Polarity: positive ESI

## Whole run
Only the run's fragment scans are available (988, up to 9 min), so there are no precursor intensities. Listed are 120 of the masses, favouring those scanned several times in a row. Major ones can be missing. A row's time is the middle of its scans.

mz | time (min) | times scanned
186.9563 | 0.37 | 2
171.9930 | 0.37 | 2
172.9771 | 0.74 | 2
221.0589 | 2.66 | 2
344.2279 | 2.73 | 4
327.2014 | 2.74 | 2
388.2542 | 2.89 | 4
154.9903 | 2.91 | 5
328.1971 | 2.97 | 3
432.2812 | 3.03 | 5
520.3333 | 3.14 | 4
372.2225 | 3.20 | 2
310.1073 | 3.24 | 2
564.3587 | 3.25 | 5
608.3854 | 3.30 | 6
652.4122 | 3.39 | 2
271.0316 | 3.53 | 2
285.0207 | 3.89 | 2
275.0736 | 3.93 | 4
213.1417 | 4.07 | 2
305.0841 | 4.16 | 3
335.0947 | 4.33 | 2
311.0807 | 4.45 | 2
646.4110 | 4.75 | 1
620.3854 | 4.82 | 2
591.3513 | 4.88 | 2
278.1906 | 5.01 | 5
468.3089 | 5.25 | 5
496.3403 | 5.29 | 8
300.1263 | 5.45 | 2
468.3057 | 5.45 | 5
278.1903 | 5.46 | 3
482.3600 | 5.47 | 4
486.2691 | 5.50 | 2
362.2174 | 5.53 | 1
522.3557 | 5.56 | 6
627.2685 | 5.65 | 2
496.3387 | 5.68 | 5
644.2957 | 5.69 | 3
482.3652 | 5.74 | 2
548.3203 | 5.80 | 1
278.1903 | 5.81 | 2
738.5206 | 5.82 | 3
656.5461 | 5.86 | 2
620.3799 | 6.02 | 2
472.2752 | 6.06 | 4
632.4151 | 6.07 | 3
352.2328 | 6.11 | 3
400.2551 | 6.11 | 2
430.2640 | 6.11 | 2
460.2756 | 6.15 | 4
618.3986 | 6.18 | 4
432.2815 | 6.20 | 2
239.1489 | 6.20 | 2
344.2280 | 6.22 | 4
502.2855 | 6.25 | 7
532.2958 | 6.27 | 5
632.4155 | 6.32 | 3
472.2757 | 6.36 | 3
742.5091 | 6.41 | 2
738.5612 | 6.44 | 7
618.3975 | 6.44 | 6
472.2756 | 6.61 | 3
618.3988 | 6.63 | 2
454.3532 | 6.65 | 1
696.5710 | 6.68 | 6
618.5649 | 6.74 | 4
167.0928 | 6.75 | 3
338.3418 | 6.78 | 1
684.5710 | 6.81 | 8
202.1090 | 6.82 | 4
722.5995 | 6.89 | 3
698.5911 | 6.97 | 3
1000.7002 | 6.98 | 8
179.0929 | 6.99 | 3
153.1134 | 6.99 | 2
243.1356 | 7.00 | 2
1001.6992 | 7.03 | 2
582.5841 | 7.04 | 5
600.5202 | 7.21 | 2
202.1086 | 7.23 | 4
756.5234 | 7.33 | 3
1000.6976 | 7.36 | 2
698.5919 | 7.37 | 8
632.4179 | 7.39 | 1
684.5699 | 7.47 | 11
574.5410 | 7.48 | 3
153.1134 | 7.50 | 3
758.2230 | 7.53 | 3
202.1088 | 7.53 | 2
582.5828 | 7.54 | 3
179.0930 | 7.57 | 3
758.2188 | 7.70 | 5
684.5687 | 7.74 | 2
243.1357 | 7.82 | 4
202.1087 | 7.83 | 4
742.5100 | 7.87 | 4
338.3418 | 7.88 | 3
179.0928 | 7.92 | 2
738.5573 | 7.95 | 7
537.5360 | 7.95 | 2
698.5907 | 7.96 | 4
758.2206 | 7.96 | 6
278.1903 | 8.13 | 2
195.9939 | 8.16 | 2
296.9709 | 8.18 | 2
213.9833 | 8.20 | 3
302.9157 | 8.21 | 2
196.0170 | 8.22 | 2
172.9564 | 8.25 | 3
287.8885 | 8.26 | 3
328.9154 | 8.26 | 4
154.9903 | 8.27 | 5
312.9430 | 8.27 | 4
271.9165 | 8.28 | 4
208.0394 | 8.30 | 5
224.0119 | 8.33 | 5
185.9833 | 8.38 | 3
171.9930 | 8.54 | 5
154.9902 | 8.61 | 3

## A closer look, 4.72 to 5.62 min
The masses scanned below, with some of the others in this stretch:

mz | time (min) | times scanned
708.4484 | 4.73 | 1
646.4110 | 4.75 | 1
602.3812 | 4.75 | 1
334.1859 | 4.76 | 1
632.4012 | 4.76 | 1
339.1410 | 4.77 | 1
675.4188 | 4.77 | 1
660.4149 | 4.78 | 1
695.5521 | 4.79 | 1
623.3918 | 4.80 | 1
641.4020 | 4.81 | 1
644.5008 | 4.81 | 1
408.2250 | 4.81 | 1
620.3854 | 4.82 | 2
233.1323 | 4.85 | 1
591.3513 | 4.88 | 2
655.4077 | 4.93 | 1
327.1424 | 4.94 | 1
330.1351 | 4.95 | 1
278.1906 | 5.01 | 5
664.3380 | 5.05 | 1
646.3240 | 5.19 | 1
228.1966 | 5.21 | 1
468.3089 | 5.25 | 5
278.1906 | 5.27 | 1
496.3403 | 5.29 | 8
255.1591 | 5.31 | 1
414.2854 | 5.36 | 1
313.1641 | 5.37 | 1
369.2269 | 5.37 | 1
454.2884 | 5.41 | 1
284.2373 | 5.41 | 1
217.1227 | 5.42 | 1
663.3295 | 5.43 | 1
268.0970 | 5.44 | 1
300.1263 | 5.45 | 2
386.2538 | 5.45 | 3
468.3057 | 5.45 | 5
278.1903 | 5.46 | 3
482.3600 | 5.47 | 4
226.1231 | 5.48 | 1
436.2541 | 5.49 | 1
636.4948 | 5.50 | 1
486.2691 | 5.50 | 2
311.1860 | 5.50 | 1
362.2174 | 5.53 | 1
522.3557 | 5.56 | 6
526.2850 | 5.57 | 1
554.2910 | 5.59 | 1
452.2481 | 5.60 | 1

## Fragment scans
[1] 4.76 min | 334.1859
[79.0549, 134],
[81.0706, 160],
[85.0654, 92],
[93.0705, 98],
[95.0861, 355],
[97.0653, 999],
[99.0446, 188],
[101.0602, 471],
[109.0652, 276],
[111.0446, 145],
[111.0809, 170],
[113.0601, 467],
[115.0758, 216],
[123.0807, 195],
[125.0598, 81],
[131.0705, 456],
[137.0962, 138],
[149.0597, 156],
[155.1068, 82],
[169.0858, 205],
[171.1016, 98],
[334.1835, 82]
Likely formula C15H24O7 ([M+NH4]+, ion C15H28NO7+). Estimated probability 0.89.
Peaks: 334.1835 = precursor; 171.1016 = C9H15O3+; 169.0858 = C9H13O3+; 155.1068 = C9H15O2+; 149.0597 = C9H9O2+; 137.0962 = C9H13O+; 131.0705 = C6H11O3+; 125.0598 = C7H9O2+; 123.0807 = C8H11O+; 115.0758 = C6H11O2+; 113.0601 = C6H9O2+; 111.0809 = C7H11O+; 111.0446 = C6H7O2+; 109.0652 = C7H9O+; 101.0602 = C5H9O2+; 99.0446 = C5H7O2+; 97.0653 = C6H9O+; 95.0861 = C7H11+; 93.0705 = C7H9+; 85.0654 = C5H9O+; 81.0706 = C6H9+; 79.0549 = C6H7+
Candidates for C15H24O7 [M+NH4]+, with the chance of each: CC1(C)OCC(C2OC(C)(C)OC2C2OC(C)(C)OC2=O)O1 11%; not listed 89%

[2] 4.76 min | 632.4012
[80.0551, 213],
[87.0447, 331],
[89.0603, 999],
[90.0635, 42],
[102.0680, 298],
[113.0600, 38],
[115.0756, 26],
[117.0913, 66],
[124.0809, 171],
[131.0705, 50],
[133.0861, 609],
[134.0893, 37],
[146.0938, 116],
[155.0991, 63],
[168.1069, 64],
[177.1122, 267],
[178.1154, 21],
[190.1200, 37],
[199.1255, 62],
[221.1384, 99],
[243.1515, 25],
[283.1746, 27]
By mass alone: 131.0705 C6H11O3+, 117.0913 C6H13O2+, 89.0603 C4H9O2+, 87.0447 C4H7O2+. Often a marker: 89.0603 (polyethylene glycol unit); isomers are possible. No confident formula. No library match.

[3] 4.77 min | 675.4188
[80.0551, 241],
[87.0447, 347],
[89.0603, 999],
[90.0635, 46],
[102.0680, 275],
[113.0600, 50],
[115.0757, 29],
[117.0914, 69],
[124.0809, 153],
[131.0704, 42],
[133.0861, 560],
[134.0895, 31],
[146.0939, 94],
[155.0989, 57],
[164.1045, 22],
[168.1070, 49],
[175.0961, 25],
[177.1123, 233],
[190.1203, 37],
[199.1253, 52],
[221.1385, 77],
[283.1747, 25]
By mass alone: 133.0861 C6H13O3+, 117.0914 C6H13O2+, 113.0600 C6H9O2+, 89.0603 C4H9O2+, 87.0447 C4H7O2+. Often a marker: 133.0861 (polyethylene glycol unit), 89.0603 (polyethylene glycol unit); isomers are possible. No confident formula. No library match.

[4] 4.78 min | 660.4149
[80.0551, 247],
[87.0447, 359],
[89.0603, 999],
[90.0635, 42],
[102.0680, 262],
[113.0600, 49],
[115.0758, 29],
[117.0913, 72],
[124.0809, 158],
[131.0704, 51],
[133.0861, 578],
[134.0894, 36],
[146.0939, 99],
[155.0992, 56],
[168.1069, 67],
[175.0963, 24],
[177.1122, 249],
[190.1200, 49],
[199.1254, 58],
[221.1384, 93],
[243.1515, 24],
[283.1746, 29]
Likely formula C30H58O14 ([M+NH4]+, ion C30H62NO14+). Estimated probability 0.72.
Peaks: 221.1384 = C10H21O5+; 177.1122 = C8H17O4+; 133.0861 = C6H13O3+; 131.0704 = C6H11O3+; 117.0913 = C6H13O2+; 113.0600 = C6H9O2+; 89.0603 = C4H9O2+; 87.0447 = C4H7O2+

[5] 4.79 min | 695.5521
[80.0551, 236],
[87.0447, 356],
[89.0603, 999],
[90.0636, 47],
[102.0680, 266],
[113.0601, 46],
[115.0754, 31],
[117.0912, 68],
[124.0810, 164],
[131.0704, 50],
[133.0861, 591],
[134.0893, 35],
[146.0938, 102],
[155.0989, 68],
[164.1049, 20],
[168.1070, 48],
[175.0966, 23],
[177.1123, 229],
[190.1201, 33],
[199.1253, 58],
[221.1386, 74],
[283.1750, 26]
By mass alone: 133.0861 C6H13O3+, 117.0912 C6H13O2+, 89.0603 C4H9O2+, 87.0447 C4H7O2+. Often a marker: 133.0861 (polyethylene glycol unit), 89.0603 (polyethylene glycol unit); isomers are possible. No confident formula. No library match.

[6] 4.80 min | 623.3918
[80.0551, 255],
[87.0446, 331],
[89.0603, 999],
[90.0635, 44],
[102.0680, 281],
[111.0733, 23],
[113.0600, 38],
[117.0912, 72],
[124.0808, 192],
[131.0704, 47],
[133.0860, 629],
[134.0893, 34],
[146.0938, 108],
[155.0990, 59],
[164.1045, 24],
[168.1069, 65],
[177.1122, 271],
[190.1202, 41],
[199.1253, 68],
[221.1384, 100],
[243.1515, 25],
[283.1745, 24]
By mass alone: 117.0912 C6H13O2+, 89.0603 C4H9O2+, 87.0446 C4H7O2+. Often a marker: 89.0603 (polyethylene glycol unit); isomers are possible. Ranked ion formulas (unconfirmed): C31H60O10P+ 0.24. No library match.

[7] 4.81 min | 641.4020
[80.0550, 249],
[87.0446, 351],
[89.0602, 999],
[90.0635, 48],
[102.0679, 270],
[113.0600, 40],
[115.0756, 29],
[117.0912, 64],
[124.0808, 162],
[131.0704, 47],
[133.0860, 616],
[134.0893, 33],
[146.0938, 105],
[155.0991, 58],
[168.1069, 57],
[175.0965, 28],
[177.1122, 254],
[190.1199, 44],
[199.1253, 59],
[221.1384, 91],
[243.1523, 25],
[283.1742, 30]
By mass alone: 117.0912 C6H13O2+, 89.0602 C4H9O2+, 87.0446 C4H7O2+. Often a marker: 89.0602 (polyethylene glycol unit); isomers are possible. No confident formula. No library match.

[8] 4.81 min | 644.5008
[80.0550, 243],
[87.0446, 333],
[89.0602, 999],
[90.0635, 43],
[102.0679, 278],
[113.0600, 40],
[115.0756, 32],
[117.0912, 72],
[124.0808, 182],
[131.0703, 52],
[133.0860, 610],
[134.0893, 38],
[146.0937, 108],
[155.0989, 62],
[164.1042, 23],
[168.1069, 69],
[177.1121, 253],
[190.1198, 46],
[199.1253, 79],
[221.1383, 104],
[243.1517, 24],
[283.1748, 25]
By mass alone: 117.0912 C6H13O2+, 89.0602 C4H9O2+, 87.0446 C4H7O2+. Often a marker: 89.0602 (polyethylene glycol unit); isomers are possible. No confident formula. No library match.

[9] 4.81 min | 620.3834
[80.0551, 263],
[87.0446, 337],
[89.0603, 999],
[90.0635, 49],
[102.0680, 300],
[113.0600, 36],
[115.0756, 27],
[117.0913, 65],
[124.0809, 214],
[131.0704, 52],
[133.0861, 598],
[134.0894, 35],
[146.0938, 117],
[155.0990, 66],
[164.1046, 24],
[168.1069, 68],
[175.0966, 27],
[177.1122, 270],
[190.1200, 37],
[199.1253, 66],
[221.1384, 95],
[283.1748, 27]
By mass alone: 131.0704 C6H11O3+, 117.0913 C6H13O2+, 89.0603 C4H9O2+, 87.0446 C4H7O2+. Often a marker: 89.0603 (polyethylene glycol unit); isomers are possible. No confident formula. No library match.

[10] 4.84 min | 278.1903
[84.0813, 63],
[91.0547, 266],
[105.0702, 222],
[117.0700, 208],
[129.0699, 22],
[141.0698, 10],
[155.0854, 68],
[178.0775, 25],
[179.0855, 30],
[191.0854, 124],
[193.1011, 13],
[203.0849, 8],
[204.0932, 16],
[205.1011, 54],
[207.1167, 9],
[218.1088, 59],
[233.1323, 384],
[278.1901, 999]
Ion formula C20H24N+; adduct and structure open. Estimated probability 1.00. Class: Dibenzocycloheptenes.
Peaks: 278.1901 = precursor; 218.1088 = C17H14+•; 205.1011 = C16H13+; 191.0854 = C15H11+; 179.0855 = C14H11+; 155.0854 = C12H11+; 129.0699 = C10H9+; 117.0700 = C9H9+; 105.0702 = C8H9+; 91.0547 = C7H7+; 84.0813 = C5H10N+

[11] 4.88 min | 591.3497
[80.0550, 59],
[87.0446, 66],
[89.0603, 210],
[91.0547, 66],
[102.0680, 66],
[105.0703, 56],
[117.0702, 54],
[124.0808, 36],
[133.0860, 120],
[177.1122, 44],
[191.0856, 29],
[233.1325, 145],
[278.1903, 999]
By mass alone: 117.0702 C9H9+, 105.0703 C8H9+, 91.0547 C7H7+, 89.0603 C4H9O2+, 87.0446 C4H7O2+. Often a marker: 89.0603 (polyethylene glycol unit); isomers are possible. Ranked ion formulas (unconfirmed): C28H51N2O11+ 0.11. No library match.

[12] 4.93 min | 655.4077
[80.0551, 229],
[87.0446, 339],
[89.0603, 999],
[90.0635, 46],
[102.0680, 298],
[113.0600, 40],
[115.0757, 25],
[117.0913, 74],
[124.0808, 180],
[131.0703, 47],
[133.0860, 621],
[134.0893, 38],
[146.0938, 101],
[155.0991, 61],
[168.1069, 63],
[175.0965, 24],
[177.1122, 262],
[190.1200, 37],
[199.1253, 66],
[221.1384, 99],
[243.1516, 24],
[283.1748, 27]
By mass alone: 117.0913 C6H13O2+, 89.0603 C4H9O2+, 87.0446 C4H7O2+. Often a marker: 89.0603 (polyethylene glycol unit); isomers are possible. No confident formula. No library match.

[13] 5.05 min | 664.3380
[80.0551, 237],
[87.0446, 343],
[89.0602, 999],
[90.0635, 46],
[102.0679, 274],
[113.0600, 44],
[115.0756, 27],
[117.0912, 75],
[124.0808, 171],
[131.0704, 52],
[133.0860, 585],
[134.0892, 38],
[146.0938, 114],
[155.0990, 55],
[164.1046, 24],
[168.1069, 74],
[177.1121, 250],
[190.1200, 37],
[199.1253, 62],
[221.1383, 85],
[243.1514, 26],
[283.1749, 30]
By mass alone: 117.0912 C6H13O2+, 89.0602 C4H9O2+, 87.0446 C4H7O2+. Often a marker: 89.0602 (polyethylene glycol unit); isomers are possible. No confident formula. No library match.

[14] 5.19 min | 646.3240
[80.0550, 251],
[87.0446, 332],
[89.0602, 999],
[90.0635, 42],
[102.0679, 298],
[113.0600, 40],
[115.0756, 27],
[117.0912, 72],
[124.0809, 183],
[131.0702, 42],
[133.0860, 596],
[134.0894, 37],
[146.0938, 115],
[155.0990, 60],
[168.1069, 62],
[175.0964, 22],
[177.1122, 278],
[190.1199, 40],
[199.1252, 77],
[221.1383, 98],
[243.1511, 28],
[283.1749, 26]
By mass alone: 117.0912 C6H13O2+, 89.0602 C4H9O2+, 87.0446 C4H7O2+. Often a marker: 89.0602 (polyethylene glycol unit); isomers are possible. No confident formula. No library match.

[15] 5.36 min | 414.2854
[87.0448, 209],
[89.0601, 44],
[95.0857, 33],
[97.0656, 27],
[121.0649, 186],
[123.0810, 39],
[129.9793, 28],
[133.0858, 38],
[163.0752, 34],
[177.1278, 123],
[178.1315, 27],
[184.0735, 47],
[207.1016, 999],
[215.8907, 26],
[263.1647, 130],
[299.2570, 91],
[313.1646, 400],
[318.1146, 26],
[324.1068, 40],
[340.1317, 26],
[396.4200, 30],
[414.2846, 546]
Likely formula C22H36O6 ([M+NH4]+, ion C22H40NO6+). Estimated probability 0.78.
Peaks: 414.2846 = precursor; 313.1646 = C16H25O6+; 207.1016 = C12H15O3+; 177.1278 = C12H17O+; 121.0649 = C8H9O+; 87.0448 = C4H7O2+
Candidates for C22H36O6 [M+NH4]+, with the chance of each: CCOCCOCCOCCOC(=O)CCc1cc(C)c(O)c(C(C)(C)C)c1 (in silico) 19%; not listed 81%

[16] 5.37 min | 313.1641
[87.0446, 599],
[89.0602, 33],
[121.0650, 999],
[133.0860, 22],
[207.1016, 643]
Likely formula C16H24O6 ([M+H]+, ion C16H25O6+). Estimated probability 0.85.
Peaks: 207.1016 = C12H15O3+; 121.0650 = C8H9O+; 87.0446 = C4H7O2+
Candidates for C16H24O6 [M+H]+, with the chance of each: COc1ccc(CCC(=O)OCCOCCOCCO)cc1 (in silico) 16%; not listed 84%

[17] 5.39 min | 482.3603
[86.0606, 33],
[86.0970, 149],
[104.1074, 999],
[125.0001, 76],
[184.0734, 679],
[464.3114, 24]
Likely the lipid LPC O-16:0 (C24H52NO6P, [M+H]+). Estimated probability 0.83.
Peaks: 184.0734 = C5H15NO4P+; 125.0001 = C2H6O4P+; 104.1074 = C5H14NO+; 86.0970 = C5H12N+

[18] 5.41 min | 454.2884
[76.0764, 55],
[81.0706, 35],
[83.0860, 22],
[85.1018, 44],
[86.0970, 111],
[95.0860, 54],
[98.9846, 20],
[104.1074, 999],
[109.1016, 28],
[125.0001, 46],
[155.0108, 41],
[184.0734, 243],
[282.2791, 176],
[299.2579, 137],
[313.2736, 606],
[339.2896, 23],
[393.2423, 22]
By mass alone: 104.1074 C5H14NO+, 95.0860 C7H11+, 86.0970 C5H12N+, 76.0764 C3H10NO+. Often a marker: 104.1074 (choline); isomers are possible. Ranked ion formulas (unconfirmed): C21H41N3NaO6+ 0.10. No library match.

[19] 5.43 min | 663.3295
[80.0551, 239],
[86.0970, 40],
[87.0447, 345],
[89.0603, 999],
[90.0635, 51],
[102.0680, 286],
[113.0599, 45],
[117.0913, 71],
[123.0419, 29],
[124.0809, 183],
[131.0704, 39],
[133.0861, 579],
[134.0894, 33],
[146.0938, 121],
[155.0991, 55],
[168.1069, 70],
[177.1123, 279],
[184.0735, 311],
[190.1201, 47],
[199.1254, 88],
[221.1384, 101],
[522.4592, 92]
By mass alone: 133.0861 C6H13O3+, 117.0913 C6H13O2+, 89.0603 C4H9O2+, 87.0447 C4H7O2+. Often a marker: 133.0861 (polyethylene glycol unit), 89.0603 (polyethylene glycol unit); isomers are possible. No confident formula. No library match.

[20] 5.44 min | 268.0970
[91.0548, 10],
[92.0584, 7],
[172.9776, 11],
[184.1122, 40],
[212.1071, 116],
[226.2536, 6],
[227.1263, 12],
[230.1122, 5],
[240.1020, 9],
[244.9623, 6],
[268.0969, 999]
Ion formula C16H14NO3+; adduct and structure open. Estimated probability 1.00. Class: Coumarins and derivatives.
Peaks: 268.0969 = precursor; 240.1020 = C15H14NO2+; 212.1071 = C14H14NO+; 184.1122 = C13H14N+; 91.0548 = C7H7+

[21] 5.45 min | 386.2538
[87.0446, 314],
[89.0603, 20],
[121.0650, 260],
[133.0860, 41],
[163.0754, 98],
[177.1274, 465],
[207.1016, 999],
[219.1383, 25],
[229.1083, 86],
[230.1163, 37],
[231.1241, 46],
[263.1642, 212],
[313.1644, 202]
Likely Cc1cc(CCC(=O)OCCOCCOCCO)cc(C(C)(C)C)c1O (C20H32O6, [M+NH4]+). Estimated probability 0.80. Class: Benzene and substituted derivatives.
Peaks: 231.1241 = C11H19O5+; 229.1083 = C11H17O5+; 207.1016 = C12H15O3+; 177.1274 = C12H17O+ (*Cc1cc(C)c(O)c(C(C)(C)C)c1); 163.0754 = C10H11O2+; 133.0860 = C6H13O3+ (*CCOCCOCCO); 121.0650 = C8H9O+; 87.0446 = C4H7O2+
Candidates for C20H32O6 [M+NH4]+, with the chance of each: Cc1cc(CCC(=O)OCCOCCOCCO)cc(C(C)(C)C)c1O 80%; not listed 20%

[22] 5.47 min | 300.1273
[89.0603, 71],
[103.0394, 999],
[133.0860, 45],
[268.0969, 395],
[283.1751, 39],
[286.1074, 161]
By mass alone: 103.0394 C4H7O3+, 89.0603 C4H9O2+. No confident formula. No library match.

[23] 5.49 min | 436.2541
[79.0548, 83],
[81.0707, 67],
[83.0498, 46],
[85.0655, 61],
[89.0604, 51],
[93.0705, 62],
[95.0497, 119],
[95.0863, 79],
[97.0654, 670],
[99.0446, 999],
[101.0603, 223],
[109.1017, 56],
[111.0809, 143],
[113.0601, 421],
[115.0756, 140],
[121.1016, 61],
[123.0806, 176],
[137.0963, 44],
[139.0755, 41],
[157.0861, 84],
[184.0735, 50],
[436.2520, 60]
Likely formula C20H34O9 ([M+NH4]+, ion C20H38NO9+). Estimated probability 0.86.
Peaks: 436.2520 = precursor; 157.0861 = C8H13O3+; 139.0755 = C8H11O2+; 137.0963 = C9H13O+; 123.0806 = C8H11O+; 121.1016 = C9H13+; 115.0756 = C6H11O2+; 113.0601 = C6H9O2+; 111.0809 = C7H11O+; 109.1017 = C8H13+; 101.0603 = C5H9O2+; 99.0446 = C5H7O2+; 97.0654 = C6H9O+; 95.0863 = C7H11+; 95.0497 = C6H7O+; 93.0705 = C7H9+; 89.0604 = C4H9O2+; 85.0655 = C5H9O+; 83.0498 = C5H7O+; 81.0707 = C6H9+; 79.0548 = C6H7+

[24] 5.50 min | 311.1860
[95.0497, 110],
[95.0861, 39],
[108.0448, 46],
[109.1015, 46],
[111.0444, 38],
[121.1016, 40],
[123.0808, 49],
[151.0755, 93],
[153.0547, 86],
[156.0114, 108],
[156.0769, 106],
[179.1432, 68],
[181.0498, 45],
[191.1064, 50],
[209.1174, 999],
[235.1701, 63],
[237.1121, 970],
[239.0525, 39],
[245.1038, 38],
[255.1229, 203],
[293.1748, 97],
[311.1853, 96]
Likely formula C17H26O5 ([M+H]+, ion C17H27O5+). Estimated probability 0.80.
Peaks: 311.1853 = precursor; 293.1748 = C17H25O4+; 255.1229 = C13H19O5+; 237.1121 = C13H17O4+; 235.1701 = C15H23O2+; 209.1174 = C12H17O3+; 181.0498 = C9H9O4+; 179.1432 = C12H19O+; 153.0547 = C8H9O3+; 151.0755 = C9H11O2+; 123.0808 = C8H11O+; 109.1015 = C8H13+; 95.0497 = C6H7O+

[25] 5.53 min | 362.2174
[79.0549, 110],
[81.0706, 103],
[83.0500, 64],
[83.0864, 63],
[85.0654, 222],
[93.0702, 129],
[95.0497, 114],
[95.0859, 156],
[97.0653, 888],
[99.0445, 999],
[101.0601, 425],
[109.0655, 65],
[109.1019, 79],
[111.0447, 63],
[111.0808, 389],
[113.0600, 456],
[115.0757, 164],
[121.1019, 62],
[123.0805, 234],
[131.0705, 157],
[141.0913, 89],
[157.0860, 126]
Likely formula C17H28O7 ([M+NH4]+, ion C17H32NO7+). Estimated probability 0.77.
Peaks: 157.0860 = C8H13O3+; 141.0913 = C8H13O2+; 131.0705 = C6H11O3+; 123.0805 = C8H11O+; 121.1019 = C9H13+; 115.0757 = C6H11O2+; 113.0600 = C6H9O2+; 111.0808 = C7H11O+; 111.0447 = C6H7O2+; 109.1019 = C8H13+; 109.0655 = C7H9O+; 101.0601 = C5H9O2+; 99.0445 = C5H7O2+; 97.0653 = C6H9O+; 95.0859 = C7H11+; 95.0497 = C6H7O+; 93.0702 = C7H9+; 85.0654 = C5H9O+; 83.0864 = C6H11+; 83.0500 = C5H7O+; 81.0706 = C6H9+; 79.0549 = C6H7+

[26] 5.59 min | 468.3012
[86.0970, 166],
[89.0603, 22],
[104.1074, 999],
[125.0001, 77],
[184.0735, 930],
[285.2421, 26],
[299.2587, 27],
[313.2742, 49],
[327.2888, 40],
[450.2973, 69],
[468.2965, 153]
By mass alone: 104.1074 C5H14NO+, 86.0970 C5H12N+. Often a marker: 104.1074 (choline); isomers are possible. No confident formula. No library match.

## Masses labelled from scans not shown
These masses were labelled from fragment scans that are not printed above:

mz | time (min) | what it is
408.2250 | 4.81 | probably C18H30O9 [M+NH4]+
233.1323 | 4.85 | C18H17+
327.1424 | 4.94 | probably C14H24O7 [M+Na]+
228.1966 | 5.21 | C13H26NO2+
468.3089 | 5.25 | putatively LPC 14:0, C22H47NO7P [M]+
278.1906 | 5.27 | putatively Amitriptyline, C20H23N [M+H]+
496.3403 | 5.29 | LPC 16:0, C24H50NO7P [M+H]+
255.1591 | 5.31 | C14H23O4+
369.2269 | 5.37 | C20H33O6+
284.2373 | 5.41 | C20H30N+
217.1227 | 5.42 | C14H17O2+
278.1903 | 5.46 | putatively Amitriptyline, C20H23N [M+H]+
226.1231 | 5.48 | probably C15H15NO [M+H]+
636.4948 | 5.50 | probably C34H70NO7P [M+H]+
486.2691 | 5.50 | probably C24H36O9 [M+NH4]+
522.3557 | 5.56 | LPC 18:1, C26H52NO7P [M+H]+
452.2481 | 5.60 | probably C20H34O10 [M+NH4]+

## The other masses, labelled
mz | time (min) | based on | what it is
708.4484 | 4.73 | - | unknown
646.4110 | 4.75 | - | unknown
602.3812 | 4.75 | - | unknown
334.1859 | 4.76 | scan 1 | probably C15H24O7 [M+NH4]+
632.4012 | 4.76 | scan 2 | unknown
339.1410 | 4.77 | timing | probably [M+Na]+ of the molecule that gives 334.1859 (C15H24O7)
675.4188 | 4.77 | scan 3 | unknown
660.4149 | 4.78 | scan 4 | probably C30H58O14 [M+NH4]+
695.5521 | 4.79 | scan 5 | unknown
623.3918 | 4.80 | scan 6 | unknown
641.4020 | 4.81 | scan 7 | unknown
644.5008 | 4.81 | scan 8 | unknown
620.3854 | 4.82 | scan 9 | unknown
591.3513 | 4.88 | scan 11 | unknown
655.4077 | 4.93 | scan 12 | unknown
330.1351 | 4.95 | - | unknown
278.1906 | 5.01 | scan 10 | C20H24N+
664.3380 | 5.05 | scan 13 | unknown
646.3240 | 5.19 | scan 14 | unknown
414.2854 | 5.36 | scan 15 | probably C22H36O6 [M+NH4]+
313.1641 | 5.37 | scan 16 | probably C16H24O6 [M+H]+
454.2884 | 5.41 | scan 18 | unknown
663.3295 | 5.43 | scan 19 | unknown
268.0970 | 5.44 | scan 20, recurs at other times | C16H14NO3+ (perhaps background, or a peak's tail)
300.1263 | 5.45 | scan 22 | unknown
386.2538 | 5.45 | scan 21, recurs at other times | likely Cc1cc(CCC(=O)OCCOCCOCCO)cc(C(C)(C)C)c1O, C20H32O6 [M+NH4]+, usually a lab contaminant (perhaps background, or a peak's tail)
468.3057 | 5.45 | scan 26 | unknown
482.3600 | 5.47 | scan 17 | likely LPC O-16:0, C24H52NO6P [M+H]+
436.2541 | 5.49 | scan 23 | probably C20H34O9 [M+NH4]+
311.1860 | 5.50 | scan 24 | probably C17H26O5 [M+H]+
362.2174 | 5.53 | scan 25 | probably C17H28O7 [M+NH4]+
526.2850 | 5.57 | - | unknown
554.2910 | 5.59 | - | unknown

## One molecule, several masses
- At 4.76 min, 2 masses probably come from one molecule, C15H24O7: 334.1859 [M+NH4]+ and 339.1410 [M+Na]+.